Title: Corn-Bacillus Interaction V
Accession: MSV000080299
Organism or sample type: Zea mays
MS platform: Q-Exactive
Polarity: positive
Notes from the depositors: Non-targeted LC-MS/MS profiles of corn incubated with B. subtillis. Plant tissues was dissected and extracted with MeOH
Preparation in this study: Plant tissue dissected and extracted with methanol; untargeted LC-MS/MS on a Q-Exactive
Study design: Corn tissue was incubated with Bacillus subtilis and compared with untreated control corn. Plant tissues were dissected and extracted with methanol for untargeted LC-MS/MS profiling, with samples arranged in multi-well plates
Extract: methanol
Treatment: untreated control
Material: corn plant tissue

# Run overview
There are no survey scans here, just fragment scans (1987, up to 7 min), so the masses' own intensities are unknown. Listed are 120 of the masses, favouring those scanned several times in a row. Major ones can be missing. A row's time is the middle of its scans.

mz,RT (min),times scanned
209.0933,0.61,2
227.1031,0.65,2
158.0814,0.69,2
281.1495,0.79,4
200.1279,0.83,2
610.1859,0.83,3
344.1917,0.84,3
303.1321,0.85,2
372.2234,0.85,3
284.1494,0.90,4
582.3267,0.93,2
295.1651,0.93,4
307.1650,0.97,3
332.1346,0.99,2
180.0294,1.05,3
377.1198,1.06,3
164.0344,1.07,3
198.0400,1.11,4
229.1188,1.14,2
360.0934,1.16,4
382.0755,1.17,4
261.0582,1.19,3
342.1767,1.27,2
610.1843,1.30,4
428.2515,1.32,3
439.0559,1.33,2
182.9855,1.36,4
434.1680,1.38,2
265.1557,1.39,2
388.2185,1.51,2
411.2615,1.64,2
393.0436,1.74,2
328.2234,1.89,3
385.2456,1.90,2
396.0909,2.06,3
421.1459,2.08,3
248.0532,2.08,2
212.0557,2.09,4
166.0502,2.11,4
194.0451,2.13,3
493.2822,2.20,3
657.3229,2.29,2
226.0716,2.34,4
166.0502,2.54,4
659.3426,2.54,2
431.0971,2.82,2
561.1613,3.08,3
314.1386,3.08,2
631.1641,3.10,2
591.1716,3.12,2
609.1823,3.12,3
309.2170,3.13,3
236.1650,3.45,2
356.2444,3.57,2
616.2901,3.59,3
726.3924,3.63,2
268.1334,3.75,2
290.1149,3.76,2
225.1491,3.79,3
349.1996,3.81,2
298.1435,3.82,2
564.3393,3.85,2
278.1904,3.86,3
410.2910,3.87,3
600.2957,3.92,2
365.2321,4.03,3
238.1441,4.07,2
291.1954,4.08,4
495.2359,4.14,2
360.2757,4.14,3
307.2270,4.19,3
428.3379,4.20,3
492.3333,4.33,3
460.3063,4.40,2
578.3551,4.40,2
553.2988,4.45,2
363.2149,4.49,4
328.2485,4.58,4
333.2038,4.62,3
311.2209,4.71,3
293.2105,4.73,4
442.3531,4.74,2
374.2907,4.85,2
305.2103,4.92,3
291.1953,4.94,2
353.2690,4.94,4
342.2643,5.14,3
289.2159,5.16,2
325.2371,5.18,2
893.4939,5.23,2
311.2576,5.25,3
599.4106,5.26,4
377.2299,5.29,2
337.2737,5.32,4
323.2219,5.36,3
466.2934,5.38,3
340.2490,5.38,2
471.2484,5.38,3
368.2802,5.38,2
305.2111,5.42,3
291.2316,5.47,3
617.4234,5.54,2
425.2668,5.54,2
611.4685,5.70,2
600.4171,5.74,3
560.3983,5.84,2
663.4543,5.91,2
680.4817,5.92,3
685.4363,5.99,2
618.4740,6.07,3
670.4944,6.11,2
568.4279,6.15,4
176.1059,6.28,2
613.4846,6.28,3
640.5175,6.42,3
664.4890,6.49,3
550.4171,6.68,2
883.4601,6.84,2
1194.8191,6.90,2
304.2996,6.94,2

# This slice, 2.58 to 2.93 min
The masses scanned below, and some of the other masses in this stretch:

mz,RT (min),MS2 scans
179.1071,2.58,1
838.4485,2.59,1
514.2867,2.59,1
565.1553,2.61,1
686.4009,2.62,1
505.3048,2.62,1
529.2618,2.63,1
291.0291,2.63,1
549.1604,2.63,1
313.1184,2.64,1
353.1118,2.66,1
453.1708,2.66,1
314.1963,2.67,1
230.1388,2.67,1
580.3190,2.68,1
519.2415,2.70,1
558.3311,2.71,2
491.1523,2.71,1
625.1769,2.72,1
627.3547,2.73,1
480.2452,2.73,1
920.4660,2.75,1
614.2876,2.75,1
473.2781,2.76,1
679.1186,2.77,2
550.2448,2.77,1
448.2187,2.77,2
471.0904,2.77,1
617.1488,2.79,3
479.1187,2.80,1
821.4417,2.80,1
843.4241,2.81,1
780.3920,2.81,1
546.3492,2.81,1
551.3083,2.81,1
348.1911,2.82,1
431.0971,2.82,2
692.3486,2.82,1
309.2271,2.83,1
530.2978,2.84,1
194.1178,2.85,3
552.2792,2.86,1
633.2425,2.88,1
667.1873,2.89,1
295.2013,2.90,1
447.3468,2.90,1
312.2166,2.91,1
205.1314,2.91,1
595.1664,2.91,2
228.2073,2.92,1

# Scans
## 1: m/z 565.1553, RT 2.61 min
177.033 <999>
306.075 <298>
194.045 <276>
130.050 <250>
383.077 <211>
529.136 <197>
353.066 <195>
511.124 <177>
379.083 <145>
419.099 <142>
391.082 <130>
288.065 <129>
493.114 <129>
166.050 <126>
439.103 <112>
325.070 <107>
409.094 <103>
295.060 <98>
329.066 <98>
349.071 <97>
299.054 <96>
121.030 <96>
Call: C26H29O14+; most likely C26H28O14 as [M+H]+. No structure assigned. A better scan would help confirm this.
Possible structures for C26H28O14 [M+H]+ (probability):
0.08 Schaftoside, O=c1cc(-c2ccc(O)cc2)oc2c(C3OCC(O)C(O)C3O)c(O)c(C3OC(CO)C(O)C(O)C3O)c(O)c12
0.08 Isoschaftoside, O=c1cc(-c2ccc(O)cc2)oc2c(C3OC(CO)C(O)C(O)C3O)c(O)c(C3OCC(O)C(O)C3O)c(O)c12
0.03 O=c1cc(-c2ccc(O)cc2)oc2c(C3OC(CO)C(O)C(O)C3O)c(O)c(C3OC(CO)C(O)C3O)c(O)c12
0.81 none of these
Assigned peaks:
295.060 C17H11O5+
299.054 C16H11O6+
306.075 C15H14O7+•
325.070 C18H13O6+
329.066 C17H13O7+
353.066 C19H13O7+
383.077 C20H15O8+
419.099 C20H19O10+
439.103 C23H19O9+
493.114 C26H21O10+
511.124 C26H23O11+
529.136 C26H25O12+

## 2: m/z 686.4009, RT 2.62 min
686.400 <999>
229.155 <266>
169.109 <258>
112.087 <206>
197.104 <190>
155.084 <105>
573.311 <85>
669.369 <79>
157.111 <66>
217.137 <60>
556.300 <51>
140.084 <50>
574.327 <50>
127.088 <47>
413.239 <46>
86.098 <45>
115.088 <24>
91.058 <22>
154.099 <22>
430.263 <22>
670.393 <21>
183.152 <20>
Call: [M+H]+ of C33H51N9O7; a weak lead is CCC(C)C(NC(=O)C1CCCN1C(=O)C(Cc1ccccc1)NC(=O)C1CCCN1C(=O)CNC(=O)C(N)CCCNC(=N)N)C(=O)O or something close to it. Likely class: Polypeptides.
Assigned peaks:
86.098 C5H12N+
112.087 C5H10N3+
115.088 C5H11N2O+
169.109 C7H13N4O+
197.104 C8H13N4O2+
229.155 C11H21N2O3+
669.369 C33H49N8O7+
686.400 precursor

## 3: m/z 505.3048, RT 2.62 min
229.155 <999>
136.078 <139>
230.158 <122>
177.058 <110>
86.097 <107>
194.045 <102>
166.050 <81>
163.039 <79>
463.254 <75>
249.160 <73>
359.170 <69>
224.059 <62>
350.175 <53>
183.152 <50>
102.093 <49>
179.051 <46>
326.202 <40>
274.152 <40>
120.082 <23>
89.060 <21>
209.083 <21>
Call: C26H41N4O6+; most likely C26H40N4O6 as [M+H]+. No structure assigned. A better scan would help confirm this.
Possible structures for C26H40N4O6 [M+H]+ (probability):
0.27 CCC(C)C(NC(=O)C1CCCN1C(=O)C(NC(=O)C(N)Cc1ccc(O)cc1)C(C)CC)C(=O)O
0.73 none of these
Assigned peaks:
86.097 C5H12N+
163.039 C9H7O3+
166.050 C8H8NO3+
177.058 C13H7N+•
194.045 C9H8NO4+
229.155 C11H21N2O3+
249.160 C14H21N2O2+
359.170 C18H23N4O4+
463.254 C23H35N4O6+

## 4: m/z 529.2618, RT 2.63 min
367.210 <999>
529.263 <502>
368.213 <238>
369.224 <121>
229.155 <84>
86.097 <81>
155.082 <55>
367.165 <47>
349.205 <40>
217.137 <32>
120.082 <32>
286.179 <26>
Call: Precursor loses C6H10O5 to 367.210. Small ions: 86.097 C5H12N+.

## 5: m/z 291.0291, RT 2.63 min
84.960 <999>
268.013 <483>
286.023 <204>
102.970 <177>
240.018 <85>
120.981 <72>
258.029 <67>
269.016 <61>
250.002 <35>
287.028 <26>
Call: Reads as calcium adduct ion (CaC11H11N2O5+).

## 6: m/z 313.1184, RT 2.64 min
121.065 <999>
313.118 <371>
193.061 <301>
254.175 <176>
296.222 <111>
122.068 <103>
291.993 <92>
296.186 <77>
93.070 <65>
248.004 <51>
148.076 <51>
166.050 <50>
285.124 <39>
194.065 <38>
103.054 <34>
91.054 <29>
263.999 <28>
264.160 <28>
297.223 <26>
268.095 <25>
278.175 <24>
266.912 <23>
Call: C17H17N2O4+; most likely C17H16N2O4 as [M+H]+. No structure assigned. A better scan would help confirm this.
Possible structures (probability):
0.09 O=C1COc2cc(C(=O)NC3CCCc4occc43)ccc2N1 as [M+H]+
0.04 Miraxanthin-III, O=C(O)C1=CC(=CC=NCCc2ccc(O)cc2)CC(C(=O)O)N1 as [M+H-H2O]+
0.03 O=C(C=Cc1ccc([N+](=O)[O-])cc1)NCCc1ccc(O)cc1 as [M+H]+
0.84 none of these
Assigned peaks:
93.070 C7H9+
121.065 C8H9O+
148.076 C9H10NO+
166.050 C8H8NO3+
193.061 C9H9N2O3+
313.118 precursor

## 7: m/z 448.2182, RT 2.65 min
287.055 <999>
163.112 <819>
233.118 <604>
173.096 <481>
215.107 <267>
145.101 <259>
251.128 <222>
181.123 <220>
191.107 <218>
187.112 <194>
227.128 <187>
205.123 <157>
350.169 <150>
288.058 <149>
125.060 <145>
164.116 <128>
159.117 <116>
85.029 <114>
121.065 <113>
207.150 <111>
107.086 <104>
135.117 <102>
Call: C20H34NO10+; most likely C20H30O10 as [M+NH4]+. No structure assigned.
Possible structures for C20H30O10 [M+NH4]+ (probability):
0.44 CC(C=CC(=O)O)=CC=CCC(OC1OC(CO)C(O)C(O)C1O)C(C)CC(=O)O
0.56 none of these
Assigned peaks:
85.029 C4H5O2+
107.086 C8H11+
121.065 C8H9O+
125.060 C7H9O2+
135.117 C10H15+
145.101 C11H13+
159.117 C12H15+
163.112 C11H15O+
173.096 C12H13O+
181.123 C11H17O2+
187.112 C13H15O+
191.107 C12H15O2+
205.123 C13H17O2+
215.107 C14H15O2+
227.128 C12H19O4+
233.118 C14H17O3+
251.128 C14H19O4+

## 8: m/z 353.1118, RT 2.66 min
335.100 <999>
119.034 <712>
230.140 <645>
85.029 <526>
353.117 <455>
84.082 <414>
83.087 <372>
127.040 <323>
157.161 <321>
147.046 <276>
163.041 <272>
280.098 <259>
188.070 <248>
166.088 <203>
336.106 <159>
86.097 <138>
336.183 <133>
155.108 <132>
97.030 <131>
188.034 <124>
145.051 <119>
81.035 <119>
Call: Precursor loses H2O to 335.100. Small ions: 86.097 C5H12N+, 85.029 C4H5O2+, 83.087 C6H11+, 81.035 C5H5O+.

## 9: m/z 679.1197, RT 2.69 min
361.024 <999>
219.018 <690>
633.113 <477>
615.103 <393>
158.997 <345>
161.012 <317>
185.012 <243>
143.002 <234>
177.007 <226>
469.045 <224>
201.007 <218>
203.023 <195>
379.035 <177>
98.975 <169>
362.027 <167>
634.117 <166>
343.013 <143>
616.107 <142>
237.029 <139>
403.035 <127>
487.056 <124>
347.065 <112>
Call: Precursor loses CH2O2 to 633.113, CH2O2 + H2O to 615.103.

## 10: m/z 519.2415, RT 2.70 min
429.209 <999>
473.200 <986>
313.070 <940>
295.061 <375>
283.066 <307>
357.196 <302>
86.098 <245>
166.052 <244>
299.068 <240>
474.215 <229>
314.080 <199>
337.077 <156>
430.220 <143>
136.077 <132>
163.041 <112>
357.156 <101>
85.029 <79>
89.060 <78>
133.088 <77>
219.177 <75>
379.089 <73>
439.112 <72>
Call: Precursor loses C2H6O to 473.200. Small ions: 89.060 C4H9O2+, 85.029 C4H5O2+.

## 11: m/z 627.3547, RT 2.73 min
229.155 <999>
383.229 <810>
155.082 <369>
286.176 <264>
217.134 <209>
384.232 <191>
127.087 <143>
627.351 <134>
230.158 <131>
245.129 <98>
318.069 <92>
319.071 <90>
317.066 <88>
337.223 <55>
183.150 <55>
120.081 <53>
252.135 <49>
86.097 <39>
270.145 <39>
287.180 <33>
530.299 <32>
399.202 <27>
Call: [M+H]+ of C32H46N6O7; probably Isoleucine, L-prolyl-phenylalanyl-prolylglycyl-prolyl-, CCC(C)C(NC(=O)C1CCCN1C(=O)CNC(=O)C1CCCN1C(=O)C(Cc1ccccc1)NC(=O)C1CCCN1)C(=O)O or a near isomer.
Assigned peaks:
120.081 C8H10N+
127.087 C6H11N2O+
155.082 C7H11N2O2+
183.150 C10H19N2O+
217.134 C13H17N2O+
229.155 C11H21N2O3+
245.129 C14H17N2O2+
252.135 C12H18N3O3+
286.176 C13H24N3O4+
319.071 C18H11N2O4+
383.229 C18H31N4O5+
627.351 precursor

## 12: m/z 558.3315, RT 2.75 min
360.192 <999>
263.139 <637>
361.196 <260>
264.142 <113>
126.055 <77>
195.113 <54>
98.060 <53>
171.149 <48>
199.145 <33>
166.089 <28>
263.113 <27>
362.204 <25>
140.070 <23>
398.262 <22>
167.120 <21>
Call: [M+H]+ of C29H43N5O6; probably CC(C)C(N)C(=O)NC(C(=O)N1CCCC1C(=O)N1CCCC1C(=O)NC(Cc1ccccc1)C(=O)O)C(C)C or a near isomer. Likely class: Polypeptides.
Assigned peaks:
98.060 C5H8NO+
126.055 C6H8NO2+
171.149 C9H19N2O+
195.113 C10H15N2O2+
263.139 C14H19N2O3+
360.192 C19H26N3O4+

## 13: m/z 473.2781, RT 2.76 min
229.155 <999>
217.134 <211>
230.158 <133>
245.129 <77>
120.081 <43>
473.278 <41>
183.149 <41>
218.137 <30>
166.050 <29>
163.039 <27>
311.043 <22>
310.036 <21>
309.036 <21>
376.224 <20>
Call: Composition C25H37N4O5+; not identified further.
Assigned peaks:
120.081 C8H10N+
183.149 C10H19N2O+
217.134 C13H17N2O+
229.155 C11H21N2O3+
245.129 C14H17N2O2+
473.278 precursor

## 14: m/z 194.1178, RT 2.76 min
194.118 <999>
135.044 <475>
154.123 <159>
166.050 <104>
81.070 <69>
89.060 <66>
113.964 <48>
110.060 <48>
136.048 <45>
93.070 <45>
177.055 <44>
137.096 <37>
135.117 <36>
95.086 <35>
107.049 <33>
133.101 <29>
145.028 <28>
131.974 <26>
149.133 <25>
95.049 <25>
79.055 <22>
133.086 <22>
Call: C11H16NO2+; most likely C11H15NO2 as [M+H]+. No structure assigned.
Possible structures for C11H15NO2 [M+H]+ (probability):
0.13 1,3-Benzodioxolylbutanamine, CCC(N)Cc1ccc2c(c1)OCO2
0.05 CNC(C)Cc1cccc(C(=O)O)c1 (in silico)
0.82 none of these
Assigned peaks:
79.055 C6H7+
81.070 C6H9+
93.070 C7H9+
95.049 C6H7O+
95.086 C7H11+
107.049 C7H7O+
110.060 C6H8NO+
133.101 C10H13+
135.044 C8H7O2+
135.117 C10H15+
137.096 C9H13O+
194.118 precursor

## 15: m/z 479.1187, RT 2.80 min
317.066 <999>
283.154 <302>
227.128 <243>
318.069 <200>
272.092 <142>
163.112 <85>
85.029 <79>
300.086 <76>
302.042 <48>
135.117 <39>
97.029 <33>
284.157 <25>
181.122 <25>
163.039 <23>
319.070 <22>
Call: Composition C22H23O12+; not identified further.
Assigned peaks:
85.029 C4H5O2+
163.112 C11H15O+
317.066 C16H13O7+

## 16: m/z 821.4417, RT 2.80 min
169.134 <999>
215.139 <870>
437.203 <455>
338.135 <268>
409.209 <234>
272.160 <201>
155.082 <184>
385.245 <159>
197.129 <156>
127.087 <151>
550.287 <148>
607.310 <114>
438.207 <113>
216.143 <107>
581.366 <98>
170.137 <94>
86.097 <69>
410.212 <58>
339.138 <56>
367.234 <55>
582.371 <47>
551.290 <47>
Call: C38H61N8O12+; most likely C38H60N8O12 as [M+H]+. No structure assigned.
Possible structures for C38H60N8O12 [M+H]+ (probability):
0.20 CC(C)CC(NC(=O)C(NC(=O)C1CCCN1C(=O)C(CCC(=O)O)NC(=O)C1CCC(=O)N1)C(C)C)C(=O)NCC(=O)N1CCCC1C(=O)NC(C(=O)O)C(C)C (in silico)
0.80 none of these
Assigned peaks:
86.097 C5H12N+
127.087 C6H11N2O+
155.082 C7H11N2O2+
169.134 C9H17N2O+
197.129 C10H17N2O2+
215.139 C10H19N2O3+
272.160 C12H22N3O4+

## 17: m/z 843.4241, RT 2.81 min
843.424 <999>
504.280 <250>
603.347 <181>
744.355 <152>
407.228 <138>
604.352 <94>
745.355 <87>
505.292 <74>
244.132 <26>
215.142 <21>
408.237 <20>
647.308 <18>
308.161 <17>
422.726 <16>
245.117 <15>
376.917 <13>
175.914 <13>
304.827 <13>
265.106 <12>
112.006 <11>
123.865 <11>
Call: Appears at about the same time as scan 16, and together they fit one molecule, C38H60N8O12, as [M+H]+ there and [M+Na]+ here. The ion is then C38H60N8NaO12+.
Possible structures for C38H60N8O12 [M+Na]+ (probability):
0.10 CC(C)CC(NC(=O)C(NC(=O)C1CCCN1C(=O)C(CCC(=O)O)NC(=O)C1CCC(=O)N1)C(C)C)C(=O)NCC(=O)N1CCCC1C(=O)NC(C(=O)O)C(C)C (in silico)
0.90 none of these
Assigned peaks:
245.117 C15H17O3+
843.424 precursor

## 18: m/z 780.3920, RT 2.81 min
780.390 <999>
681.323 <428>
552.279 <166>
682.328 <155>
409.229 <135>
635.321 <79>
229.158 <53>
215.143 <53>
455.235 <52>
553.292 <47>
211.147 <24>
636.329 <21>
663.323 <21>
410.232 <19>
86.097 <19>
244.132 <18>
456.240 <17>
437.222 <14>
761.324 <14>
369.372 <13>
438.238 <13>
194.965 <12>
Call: C37H55N7NaO10+; most likely C37H55N7O10 as [M+Na]+. No structure assigned.
Possible structures for C37H55N7O10 [M+Na]+ (probability):
0.21 CC(NC(=O)C(N)C(C)C)C(=O)N1CCCC1C(=O)NC(Cc1ccccc1)C(=O)N1CCCC1C(=O)NC(CCC(=O)O)C(=O)NC(C(=O)O)C(C)C (in silico)
0.79 none of these
Assigned peaks:
86.097 C5H12N+
215.143 C15H19O+
780.390 precursor

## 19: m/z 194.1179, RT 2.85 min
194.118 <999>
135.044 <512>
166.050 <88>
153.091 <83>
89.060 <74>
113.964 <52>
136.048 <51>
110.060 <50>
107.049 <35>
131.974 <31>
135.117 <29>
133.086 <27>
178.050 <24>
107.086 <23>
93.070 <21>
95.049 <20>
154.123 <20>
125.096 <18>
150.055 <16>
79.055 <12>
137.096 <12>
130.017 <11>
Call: Best ion formula, uncertain: C11H16NO2+.
Assigned peaks:
93.070 C7H9+
107.049 C7H7O+
107.086 C8H11+
110.060 C6H8NO+
135.044 C8H7O2+
135.117 C10H15+
153.091 C9H13O2+
194.118 precursor

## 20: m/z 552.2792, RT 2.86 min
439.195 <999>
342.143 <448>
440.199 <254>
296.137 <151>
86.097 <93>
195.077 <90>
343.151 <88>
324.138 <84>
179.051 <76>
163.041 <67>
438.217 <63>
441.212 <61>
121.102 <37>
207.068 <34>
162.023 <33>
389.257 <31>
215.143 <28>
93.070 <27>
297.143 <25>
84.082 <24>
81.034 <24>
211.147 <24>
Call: C27H39N5NaO6+; most likely C27H39N5O6 as [M+Na]+. No structure assigned. Likely class: Polypeptides. Another ion of the same compound would help confirm this.
Assigned peaks:
86.097 C5H12N+
343.151 C18H24NaO5+
439.195 C21H28N4NaO5+

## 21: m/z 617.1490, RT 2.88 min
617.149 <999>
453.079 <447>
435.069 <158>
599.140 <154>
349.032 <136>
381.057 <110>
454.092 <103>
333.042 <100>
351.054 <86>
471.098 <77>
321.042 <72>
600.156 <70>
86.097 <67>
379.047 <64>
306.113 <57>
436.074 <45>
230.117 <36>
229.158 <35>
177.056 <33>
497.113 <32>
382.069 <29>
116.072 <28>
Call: Ranked ion formulas (unconfirmed): C24H29N2O17+, score 0.10. Precursor loses H2O to 599.140.

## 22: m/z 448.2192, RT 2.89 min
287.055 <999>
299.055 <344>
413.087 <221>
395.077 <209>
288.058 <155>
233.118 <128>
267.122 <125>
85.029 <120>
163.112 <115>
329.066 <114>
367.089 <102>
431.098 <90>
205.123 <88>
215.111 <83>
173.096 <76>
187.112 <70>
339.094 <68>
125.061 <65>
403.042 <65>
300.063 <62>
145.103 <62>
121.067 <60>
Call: Small ions: 163.112 C11H15O+, 85.029 C4H5O2+.

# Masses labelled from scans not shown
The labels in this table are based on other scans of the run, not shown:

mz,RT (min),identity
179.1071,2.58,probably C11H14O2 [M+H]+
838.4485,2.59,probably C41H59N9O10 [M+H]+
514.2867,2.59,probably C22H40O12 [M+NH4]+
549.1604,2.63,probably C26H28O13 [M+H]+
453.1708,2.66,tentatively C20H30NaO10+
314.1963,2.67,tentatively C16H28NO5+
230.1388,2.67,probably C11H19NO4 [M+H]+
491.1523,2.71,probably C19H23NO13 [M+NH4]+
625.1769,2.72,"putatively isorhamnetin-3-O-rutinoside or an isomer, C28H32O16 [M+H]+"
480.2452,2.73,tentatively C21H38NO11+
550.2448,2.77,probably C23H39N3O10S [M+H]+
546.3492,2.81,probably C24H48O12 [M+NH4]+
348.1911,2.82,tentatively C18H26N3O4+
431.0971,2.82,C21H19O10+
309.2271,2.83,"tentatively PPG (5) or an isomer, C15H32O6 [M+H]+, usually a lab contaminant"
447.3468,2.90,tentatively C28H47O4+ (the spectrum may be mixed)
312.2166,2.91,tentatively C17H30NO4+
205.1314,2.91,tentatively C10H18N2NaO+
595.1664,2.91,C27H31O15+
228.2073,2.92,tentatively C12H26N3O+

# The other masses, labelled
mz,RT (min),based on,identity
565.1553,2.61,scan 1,probably C26H28O14 [M+H]+
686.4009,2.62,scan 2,"tentatively CCC(C)C(NC(=O)C1CCCN1C(=O)C(Cc1ccccc1)NC(=O)C1CCCN1C(=O)CNC(=O)C(N)CCCNC(=N)N)C(=O)O or an isomer, C33H51N9O7 [M+H]+"
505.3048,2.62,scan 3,probably C26H40N4O6 [M+H]+
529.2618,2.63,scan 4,no label
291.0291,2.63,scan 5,probably a calcium adduct ion
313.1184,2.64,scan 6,probably C17H16N2O4 [M+H]+
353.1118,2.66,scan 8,no label
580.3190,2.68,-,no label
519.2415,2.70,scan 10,no label
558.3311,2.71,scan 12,"likely CC(C)C(N)C(=O)NC(C(=O)N1CCCC1C(=O)N1CCCC1C(=O)NC(Cc1ccccc1)C(=O)O)C(C)C or an isomer, C29H43N5O6 [M+H]+"
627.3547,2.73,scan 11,"likely Isoleucine, L-prolyl-phenylalanyl-prolylglycyl-prolyl- or an isomer, C32H46N6O7 [M+H]+"
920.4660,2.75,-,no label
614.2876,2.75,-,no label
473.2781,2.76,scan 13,C25H37N4O5+
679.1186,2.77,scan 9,no label
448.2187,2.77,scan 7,probably C20H30O10 [M+NH4]+
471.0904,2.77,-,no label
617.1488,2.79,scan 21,no label
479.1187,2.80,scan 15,C22H23O12+
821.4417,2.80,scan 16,probably C38H60N8O12 [M+H]+
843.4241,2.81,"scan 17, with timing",probably [M+Na]+ of the molecule that gives 821.4417 (C38H60N8O12)
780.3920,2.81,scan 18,probably C37H55N7O10 [M+Na]+
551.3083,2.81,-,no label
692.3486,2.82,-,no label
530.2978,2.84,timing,probably [M+H]+ of the molecule that gives 552.2792 (C27H39N5O6)
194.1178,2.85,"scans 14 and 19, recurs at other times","probably C11H15NO2 [M+H]+ (perhaps background, or a peak's tail)"
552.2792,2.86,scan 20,probably C27H39N5O6 [M+Na]+
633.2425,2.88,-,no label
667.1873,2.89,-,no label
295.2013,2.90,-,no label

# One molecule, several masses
- At 2.80 min, 2 masses probably come from one molecule, C38H60N8O12: 821.4417 [M+H]+ and 843.4241 [M+Na]+.
- At 2.86 min, 2 masses probably come from one molecule, C27H39N5O6: 552.2792 [M+Na]+ and 530.2978 [M+H]+.